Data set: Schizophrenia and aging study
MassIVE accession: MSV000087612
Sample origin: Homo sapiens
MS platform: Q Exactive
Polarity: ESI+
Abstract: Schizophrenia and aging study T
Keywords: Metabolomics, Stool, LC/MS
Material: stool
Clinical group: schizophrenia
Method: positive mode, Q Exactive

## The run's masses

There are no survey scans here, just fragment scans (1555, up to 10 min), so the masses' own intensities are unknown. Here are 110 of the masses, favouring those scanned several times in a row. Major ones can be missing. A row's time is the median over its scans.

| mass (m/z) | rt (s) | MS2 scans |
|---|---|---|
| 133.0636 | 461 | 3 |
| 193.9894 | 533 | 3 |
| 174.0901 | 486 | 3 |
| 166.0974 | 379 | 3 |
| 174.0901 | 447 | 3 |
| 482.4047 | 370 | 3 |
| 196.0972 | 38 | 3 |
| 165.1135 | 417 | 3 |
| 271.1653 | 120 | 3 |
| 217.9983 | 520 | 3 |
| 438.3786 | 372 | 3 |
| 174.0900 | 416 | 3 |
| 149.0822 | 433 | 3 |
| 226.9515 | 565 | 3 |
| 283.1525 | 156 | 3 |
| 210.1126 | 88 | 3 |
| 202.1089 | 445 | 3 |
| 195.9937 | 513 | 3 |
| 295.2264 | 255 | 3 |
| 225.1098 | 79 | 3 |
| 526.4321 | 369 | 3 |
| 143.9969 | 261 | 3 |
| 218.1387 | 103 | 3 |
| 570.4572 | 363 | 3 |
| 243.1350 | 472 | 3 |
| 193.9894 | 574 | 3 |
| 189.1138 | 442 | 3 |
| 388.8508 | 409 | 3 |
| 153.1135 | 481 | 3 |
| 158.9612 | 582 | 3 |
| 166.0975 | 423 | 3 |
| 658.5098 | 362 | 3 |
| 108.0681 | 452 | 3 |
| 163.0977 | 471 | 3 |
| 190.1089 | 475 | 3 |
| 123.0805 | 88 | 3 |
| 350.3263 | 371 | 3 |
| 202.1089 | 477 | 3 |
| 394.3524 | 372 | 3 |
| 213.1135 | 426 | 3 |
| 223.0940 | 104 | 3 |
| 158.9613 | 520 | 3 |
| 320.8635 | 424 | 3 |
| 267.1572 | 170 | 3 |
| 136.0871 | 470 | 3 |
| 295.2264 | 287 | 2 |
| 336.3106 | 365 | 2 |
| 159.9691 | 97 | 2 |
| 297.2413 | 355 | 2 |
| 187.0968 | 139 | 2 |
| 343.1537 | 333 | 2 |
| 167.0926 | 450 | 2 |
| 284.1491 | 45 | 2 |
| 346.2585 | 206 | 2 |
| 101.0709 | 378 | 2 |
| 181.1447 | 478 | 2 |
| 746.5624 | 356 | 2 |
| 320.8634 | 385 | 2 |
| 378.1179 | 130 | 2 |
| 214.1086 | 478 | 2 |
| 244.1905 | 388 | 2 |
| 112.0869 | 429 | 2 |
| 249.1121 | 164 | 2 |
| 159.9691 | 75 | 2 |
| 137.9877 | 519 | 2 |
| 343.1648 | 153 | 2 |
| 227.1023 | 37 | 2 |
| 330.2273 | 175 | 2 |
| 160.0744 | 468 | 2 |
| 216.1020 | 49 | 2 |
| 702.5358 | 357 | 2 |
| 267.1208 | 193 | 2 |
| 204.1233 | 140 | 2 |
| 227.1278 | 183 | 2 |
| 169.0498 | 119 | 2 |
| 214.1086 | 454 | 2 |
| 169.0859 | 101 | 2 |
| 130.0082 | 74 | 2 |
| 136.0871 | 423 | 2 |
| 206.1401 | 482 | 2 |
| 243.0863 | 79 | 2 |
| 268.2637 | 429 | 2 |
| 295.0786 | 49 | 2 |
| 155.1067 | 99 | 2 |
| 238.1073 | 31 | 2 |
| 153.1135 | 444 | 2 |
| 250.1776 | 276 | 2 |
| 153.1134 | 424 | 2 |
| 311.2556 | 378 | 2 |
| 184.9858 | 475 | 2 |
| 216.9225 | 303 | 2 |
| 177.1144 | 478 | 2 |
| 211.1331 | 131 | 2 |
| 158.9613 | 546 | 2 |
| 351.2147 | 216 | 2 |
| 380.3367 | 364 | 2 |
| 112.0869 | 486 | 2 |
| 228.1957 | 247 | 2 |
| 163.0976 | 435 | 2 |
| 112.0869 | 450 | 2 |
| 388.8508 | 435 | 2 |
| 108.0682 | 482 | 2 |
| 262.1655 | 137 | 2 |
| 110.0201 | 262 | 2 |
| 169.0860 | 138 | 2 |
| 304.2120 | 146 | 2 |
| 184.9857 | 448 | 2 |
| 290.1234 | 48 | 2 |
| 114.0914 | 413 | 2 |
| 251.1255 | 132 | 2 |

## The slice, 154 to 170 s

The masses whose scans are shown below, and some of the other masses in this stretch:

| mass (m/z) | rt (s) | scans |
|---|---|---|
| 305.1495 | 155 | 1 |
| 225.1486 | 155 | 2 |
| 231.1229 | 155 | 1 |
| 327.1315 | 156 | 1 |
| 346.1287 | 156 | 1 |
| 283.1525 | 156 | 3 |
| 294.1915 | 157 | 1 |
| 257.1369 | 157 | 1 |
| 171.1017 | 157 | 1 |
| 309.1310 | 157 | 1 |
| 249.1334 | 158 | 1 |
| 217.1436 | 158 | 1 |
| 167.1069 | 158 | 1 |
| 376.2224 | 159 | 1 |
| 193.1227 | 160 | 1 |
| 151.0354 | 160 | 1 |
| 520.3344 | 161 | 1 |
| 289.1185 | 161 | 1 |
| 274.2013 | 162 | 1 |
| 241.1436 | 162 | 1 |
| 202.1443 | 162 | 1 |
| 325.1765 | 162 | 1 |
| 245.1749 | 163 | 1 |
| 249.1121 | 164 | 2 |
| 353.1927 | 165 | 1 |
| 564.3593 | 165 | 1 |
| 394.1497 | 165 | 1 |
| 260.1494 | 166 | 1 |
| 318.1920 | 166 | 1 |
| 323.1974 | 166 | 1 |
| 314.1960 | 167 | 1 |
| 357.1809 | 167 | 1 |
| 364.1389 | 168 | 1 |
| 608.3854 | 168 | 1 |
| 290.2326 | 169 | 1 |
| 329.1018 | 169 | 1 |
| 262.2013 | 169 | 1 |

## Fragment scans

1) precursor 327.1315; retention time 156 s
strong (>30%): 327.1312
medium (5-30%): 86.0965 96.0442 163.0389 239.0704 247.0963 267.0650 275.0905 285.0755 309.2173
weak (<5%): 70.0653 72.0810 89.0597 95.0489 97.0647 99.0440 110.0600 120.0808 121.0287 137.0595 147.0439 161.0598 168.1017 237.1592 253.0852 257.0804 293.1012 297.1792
C16H20N2NaO4+; most likely C16H20N2O4 as [M+Na]+. No structure assigned. Class: Indoles and derivatives. Another ion of the same compound would help confirm this.

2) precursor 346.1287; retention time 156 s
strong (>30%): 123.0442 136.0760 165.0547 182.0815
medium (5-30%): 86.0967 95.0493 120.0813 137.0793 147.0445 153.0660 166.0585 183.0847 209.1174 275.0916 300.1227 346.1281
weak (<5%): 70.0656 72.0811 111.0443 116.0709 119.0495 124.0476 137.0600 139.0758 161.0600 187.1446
Composition C18H20NO6+; not identified further. Class: Carboxylic acids and derivatives.

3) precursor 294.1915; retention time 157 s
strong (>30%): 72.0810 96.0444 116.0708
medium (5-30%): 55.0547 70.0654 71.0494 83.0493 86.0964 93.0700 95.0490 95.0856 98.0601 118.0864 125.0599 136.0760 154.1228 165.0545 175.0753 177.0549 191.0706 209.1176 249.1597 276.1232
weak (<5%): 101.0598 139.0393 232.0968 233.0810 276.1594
Tentative composition C13H28NO6+. Another ion of the same compound would help confirm this.

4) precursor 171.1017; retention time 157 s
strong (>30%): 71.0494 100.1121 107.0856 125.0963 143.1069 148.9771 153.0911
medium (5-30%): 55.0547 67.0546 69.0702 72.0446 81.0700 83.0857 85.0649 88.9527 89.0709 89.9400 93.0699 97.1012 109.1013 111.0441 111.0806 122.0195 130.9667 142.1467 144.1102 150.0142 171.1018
Losses from the precursor: H2O to 153.0911, CO to 143.1069, CH2O2 to 125.0963, CH2O2 + H2O to 107.0856. C9H15O3+; most likely C9H14O3 as [M+H]+. No structure assigned.

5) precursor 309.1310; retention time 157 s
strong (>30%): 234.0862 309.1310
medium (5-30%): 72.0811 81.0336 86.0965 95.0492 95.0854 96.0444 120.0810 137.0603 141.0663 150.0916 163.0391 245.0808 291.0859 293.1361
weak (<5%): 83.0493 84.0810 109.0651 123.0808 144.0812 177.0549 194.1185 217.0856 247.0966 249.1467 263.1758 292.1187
By mass alone: 141.0663 C6H9N2O2+, 137.0603 C8H9O2+, 96.0444 C5H6NO+, 86.0965 C5H12N+, 81.0336 C5H5O+. Possible markers: 86.0965 (leucine or isoleucine immonium). Tentative formulas, best first: C12H17N6O4+, score 0.17. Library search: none.

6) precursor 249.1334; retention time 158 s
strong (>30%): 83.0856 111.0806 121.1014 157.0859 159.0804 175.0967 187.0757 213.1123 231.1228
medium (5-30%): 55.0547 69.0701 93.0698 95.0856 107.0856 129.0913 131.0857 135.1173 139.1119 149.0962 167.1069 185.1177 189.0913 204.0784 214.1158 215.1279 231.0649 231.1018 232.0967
Losses from the precursor: H2O to 231.1228, 2 H2O to 213.1123, CH2O2 + H2O to 185.1177, C6H12O6 to 69.0701. Assigned product ions: 231.1228 C11H19O5+, 213.1123 C11H17O4+, 175.0967 C8H15O4+, 159.0804 C11H11O+, 111.0806 C7H11O+, 83.0856 C6H11+. A weak lead: MG 8:1;O2, C11H20O6, [M+H]+.

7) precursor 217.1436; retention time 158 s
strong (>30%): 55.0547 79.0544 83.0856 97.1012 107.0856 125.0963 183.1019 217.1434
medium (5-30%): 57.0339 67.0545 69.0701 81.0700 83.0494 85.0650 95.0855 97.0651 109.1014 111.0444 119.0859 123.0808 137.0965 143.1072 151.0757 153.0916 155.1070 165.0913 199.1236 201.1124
Assigned ions: 125.0963 C8H13O+, 97.1012 C7H13+, 55.0547 C4H7+. A weak lead: MG 8:0;O, C11H22O5, [M+H-H2O]+.

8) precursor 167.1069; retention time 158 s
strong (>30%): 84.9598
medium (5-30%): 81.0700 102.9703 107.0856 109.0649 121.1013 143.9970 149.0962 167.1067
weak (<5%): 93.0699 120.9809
Losses from the precursor: H2O to 149.0962, C2H4O2 to 107.0856. Composition C10H15O2+; not identified further. Much of the strong signal is not assigned to this ion.

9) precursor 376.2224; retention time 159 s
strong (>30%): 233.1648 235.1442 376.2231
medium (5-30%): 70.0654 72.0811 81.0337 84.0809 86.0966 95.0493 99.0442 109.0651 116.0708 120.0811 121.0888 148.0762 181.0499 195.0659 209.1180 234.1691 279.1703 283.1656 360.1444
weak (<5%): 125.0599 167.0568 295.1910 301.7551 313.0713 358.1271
Fragments: 279.1703 C15H23N2O3+, 235.1442 C13H19N2O2+, 233.1648 C14H21N2O+, 148.0762 C9H10NO+. Tentative composition C20H30N3O4+.
Structure candidates for C20H29N3O4 [M+H]+, most likely first:
  Leu-Phe-Pro, CC(C)CC(N)C(=O)NC(Cc1ccccc1)C(=O)N1CCCC1C(=O)O (0.29)
  Ile-Phe-Pro, CCC(C)C(N)C(=O)NC(Cc1ccccc1)C(=O)N1CCCC1C(=O)O (0.11)
  Phe-Ile-Pro, CCC(C)C(NC(=O)C(N)Cc1ccccc1)C(=O)N1CCCC1C(=O)O (0.07)
  Phe-Leu-Pro, CC(C)CC(NC(=O)C(N)Cc1ccccc1)C(=O)N1CCCC1C(=O)O (0.05)
  none of these (0.48)

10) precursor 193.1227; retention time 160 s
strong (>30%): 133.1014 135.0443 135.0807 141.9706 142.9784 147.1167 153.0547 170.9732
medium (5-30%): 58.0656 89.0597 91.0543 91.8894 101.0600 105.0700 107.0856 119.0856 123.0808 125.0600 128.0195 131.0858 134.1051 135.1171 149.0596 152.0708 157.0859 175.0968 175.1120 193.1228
Losses from the precursor: H2O to 175.1120, CH2O2 to 147.1167, C2H4O2 to 133.1014, C5H8 to 125.0600. By mass alone: 147.1167 C11H15+, 135.0807 C9H11O+, 133.1014 C10H13+, 125.0600 C7H9O2+, 119.0856 C9H11+. Formula: undetermined. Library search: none.

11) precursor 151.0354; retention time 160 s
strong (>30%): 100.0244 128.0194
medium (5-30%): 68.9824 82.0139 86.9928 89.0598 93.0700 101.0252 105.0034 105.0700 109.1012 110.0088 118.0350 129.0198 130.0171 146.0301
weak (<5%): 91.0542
Likely magnesium adduct ion: MgC5H7N2O2+.

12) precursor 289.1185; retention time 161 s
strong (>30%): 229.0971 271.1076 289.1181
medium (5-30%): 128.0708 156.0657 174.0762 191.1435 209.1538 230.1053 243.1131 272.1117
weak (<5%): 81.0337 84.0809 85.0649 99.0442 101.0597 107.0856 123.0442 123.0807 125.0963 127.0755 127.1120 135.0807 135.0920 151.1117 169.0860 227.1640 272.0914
Losses from the precursor: H2O to 271.1076, CH2O2 to 243.1131, C2H4O2 to 229.0971. C15H17N2O4+; most likely C15H16N2O4 as [M+H]+. No structure assigned.

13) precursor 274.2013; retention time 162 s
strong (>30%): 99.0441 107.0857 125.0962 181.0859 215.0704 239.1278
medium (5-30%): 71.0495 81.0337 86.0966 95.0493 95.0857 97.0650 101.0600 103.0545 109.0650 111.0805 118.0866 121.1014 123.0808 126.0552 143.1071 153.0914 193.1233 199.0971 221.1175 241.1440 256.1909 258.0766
Losses from the precursor: H2O to 256.1909. Assigned product ions: 256.1909 C14H26NO3+, 143.1071 C8H15O2+, 125.0962 C8H13O+, 107.0857 C8H11+, 101.0600 C5H9O2+, 99.0441 C5H7O2+. Tentative composition C14H28NO4+.

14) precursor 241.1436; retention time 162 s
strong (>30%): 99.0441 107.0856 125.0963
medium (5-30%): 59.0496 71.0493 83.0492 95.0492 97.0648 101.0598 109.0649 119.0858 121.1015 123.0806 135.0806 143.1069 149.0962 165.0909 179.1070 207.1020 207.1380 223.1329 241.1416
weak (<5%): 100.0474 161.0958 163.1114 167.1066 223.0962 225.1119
Peaks explained: 125.0963 C8H13O+, 107.0856 C8H11+, 99.0441 C5H7O2+, 71.0493 C4H7O+. Composition C13H21O4+; not identified further.

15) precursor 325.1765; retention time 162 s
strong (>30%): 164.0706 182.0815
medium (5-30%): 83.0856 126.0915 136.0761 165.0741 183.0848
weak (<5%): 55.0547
Tentative composition C16H25N2O5+. A better scan would help confirm this.

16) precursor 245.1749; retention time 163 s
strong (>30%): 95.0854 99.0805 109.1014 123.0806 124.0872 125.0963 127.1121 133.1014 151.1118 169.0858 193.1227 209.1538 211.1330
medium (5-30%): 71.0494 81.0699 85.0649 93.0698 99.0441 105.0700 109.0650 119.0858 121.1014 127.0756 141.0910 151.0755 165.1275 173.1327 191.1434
Losses from the precursor: 2 H2O to 209.1538, 3 H2O to 191.1434. By mass alone: 125.0963 C8H13O+, 124.0872 C6H10N3+, 109.1014 C8H13+, 99.0805 C6H11O+, 95.0854 C7H11+. Formula: undetermined. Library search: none.

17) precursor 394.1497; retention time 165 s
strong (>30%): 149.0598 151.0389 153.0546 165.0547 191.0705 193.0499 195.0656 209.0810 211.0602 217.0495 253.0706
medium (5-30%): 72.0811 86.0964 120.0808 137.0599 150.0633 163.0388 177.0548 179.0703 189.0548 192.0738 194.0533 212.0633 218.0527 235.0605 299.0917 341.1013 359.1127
C19H24NO8+; most likely C19H20O8 as [M+NH4]+. No structure assigned.

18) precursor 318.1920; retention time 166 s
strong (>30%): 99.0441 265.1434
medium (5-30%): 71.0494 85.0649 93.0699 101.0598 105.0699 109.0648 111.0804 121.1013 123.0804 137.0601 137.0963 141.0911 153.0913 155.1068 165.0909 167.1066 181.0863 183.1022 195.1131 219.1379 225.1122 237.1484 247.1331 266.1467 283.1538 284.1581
Assigned ions: 283.1538 C15H23O5+, 265.1434 C15H21O4+, 99.0441 C5H7O2+. C15H28NO6+; most likely C15H24O6 as [M+NH4]+. No structure assigned.

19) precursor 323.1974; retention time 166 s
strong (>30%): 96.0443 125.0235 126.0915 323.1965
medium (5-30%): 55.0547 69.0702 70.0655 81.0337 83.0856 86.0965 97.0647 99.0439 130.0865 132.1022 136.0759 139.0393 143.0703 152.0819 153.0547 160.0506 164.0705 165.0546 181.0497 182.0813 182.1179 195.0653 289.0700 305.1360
By mass alone: 139.0393 C7H7O3+, 126.0915 C7H12NO+, 125.0235 C6H5O3+, 96.0443 C5H6NO+, 86.0965 C5H12N+. Possible markers: 86.0965 (leucine or isoleucine immonium). Tentative formulas, best first: C17H27N2O4+, score 0.10. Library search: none.

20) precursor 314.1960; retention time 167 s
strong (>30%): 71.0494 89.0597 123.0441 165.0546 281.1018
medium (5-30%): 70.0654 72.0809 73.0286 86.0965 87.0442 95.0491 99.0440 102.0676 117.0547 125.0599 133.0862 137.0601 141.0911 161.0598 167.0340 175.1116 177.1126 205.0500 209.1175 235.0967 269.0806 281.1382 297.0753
Composition C16H28NO5+; not identified further.

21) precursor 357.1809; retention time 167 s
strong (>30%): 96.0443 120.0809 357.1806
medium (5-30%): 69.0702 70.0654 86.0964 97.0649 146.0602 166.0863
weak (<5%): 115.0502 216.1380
Assigned ions: 146.0602 C9H8NO+, 120.0809 C8H10N+, 96.0443 C5H6NO+. C20H25N2O4+; most likely C20H24N2O4 as [M+H]+. No structure assigned.

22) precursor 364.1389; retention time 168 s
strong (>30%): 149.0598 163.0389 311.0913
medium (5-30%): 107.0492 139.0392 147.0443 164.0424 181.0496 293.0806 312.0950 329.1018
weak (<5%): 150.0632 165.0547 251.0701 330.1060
Assigned product ions: 163.0389 C9H7O3+, 149.0598 C9H9O2+. C18H22NO7+; most likely C18H18O7 as [M+NH4]+. No structure assigned.

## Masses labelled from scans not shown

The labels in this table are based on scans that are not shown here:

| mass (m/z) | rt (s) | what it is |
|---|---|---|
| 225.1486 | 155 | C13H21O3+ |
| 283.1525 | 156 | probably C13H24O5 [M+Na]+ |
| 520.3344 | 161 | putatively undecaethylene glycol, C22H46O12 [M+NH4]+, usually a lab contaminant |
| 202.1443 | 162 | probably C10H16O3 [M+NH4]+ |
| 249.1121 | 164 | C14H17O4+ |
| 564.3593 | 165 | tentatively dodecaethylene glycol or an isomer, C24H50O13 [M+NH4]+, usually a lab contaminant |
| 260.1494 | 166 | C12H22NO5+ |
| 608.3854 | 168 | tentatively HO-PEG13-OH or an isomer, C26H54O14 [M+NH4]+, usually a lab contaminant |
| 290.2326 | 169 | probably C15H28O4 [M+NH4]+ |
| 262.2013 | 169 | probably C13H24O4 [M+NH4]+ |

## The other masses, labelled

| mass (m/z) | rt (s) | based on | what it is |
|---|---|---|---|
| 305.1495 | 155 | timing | probably [M+H]+ of the molecule that gives 327.1315 (C16H20N2O4) |
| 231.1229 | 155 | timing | probably [M+H-H2O]+ of the molecule that gives 249.1334 (tentatively MG 8:1;O2) |
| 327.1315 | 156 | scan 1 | probably C16H20N2O4 [M+Na]+ |
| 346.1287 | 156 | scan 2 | C18H20NO6+ |
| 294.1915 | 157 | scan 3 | tentatively C13H28NO6+ |
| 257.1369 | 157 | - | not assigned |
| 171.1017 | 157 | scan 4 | probably C9H14O3 [M+H]+ |
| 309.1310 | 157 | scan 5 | not assigned |
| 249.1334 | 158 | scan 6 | tentatively MG 8:1;O2, C11H20O6 [M+H]+ |
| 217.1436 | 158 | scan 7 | tentatively MG 8:0;O, C11H22O5 [M+H-H2O]+ |
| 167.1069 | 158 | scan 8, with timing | probably [M+H-H2O]+ of the molecule that gives 202.1443 (C10H16O3) |
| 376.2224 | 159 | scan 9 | tentatively C20H30N3O4+ |
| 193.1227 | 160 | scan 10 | not assigned |
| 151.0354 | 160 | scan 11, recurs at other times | probably a magnesium adduct ion (perhaps background, or a peak's tail) |
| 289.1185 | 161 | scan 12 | probably C15H16N2O4 [M+H]+ |
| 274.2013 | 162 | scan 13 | tentatively C14H28NO4+ |
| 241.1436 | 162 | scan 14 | C13H21O4+ |
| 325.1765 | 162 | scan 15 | tentatively C16H25N2O5+ |
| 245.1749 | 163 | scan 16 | not assigned |
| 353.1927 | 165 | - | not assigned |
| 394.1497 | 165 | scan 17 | probably C19H20O8 [M+NH4]+ |
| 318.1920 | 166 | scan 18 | probably C15H24O6 [M+NH4]+ |
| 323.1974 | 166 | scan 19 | not assigned |
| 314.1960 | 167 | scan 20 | C16H28NO5+ |
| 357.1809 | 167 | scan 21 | probably C20H24N2O4 [M+H]+ |
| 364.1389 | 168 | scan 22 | probably C18H18O7 [M+NH4]+ |
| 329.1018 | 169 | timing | probably [M+H-H2O]+ of the molecule that gives 364.1389 (C18H18O7) |

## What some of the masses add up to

- At 156 s, 2 masses probably come from one molecule, C16H20N2O4: 327.1315 [M+Na]+ and 305.1495 [M+H]+.
- At 158 s, 2 masses probably come from one molecule, tentatively MG 8:1;O2 (C11H20O6): 249.1334 [M+H]+ and 231.1229 [M+H-H2O]+.
- At 162 s, 2 masses probably come from one molecule, C10H16O3: 202.1443 [M+NH4]+ and 167.1069 [M+H-H2O]+.
- At 168 s, 2 masses probably come from one molecule, C18H18O7: 364.1389 [M+NH4]+ and 329.1018 [M+H-H2O]+.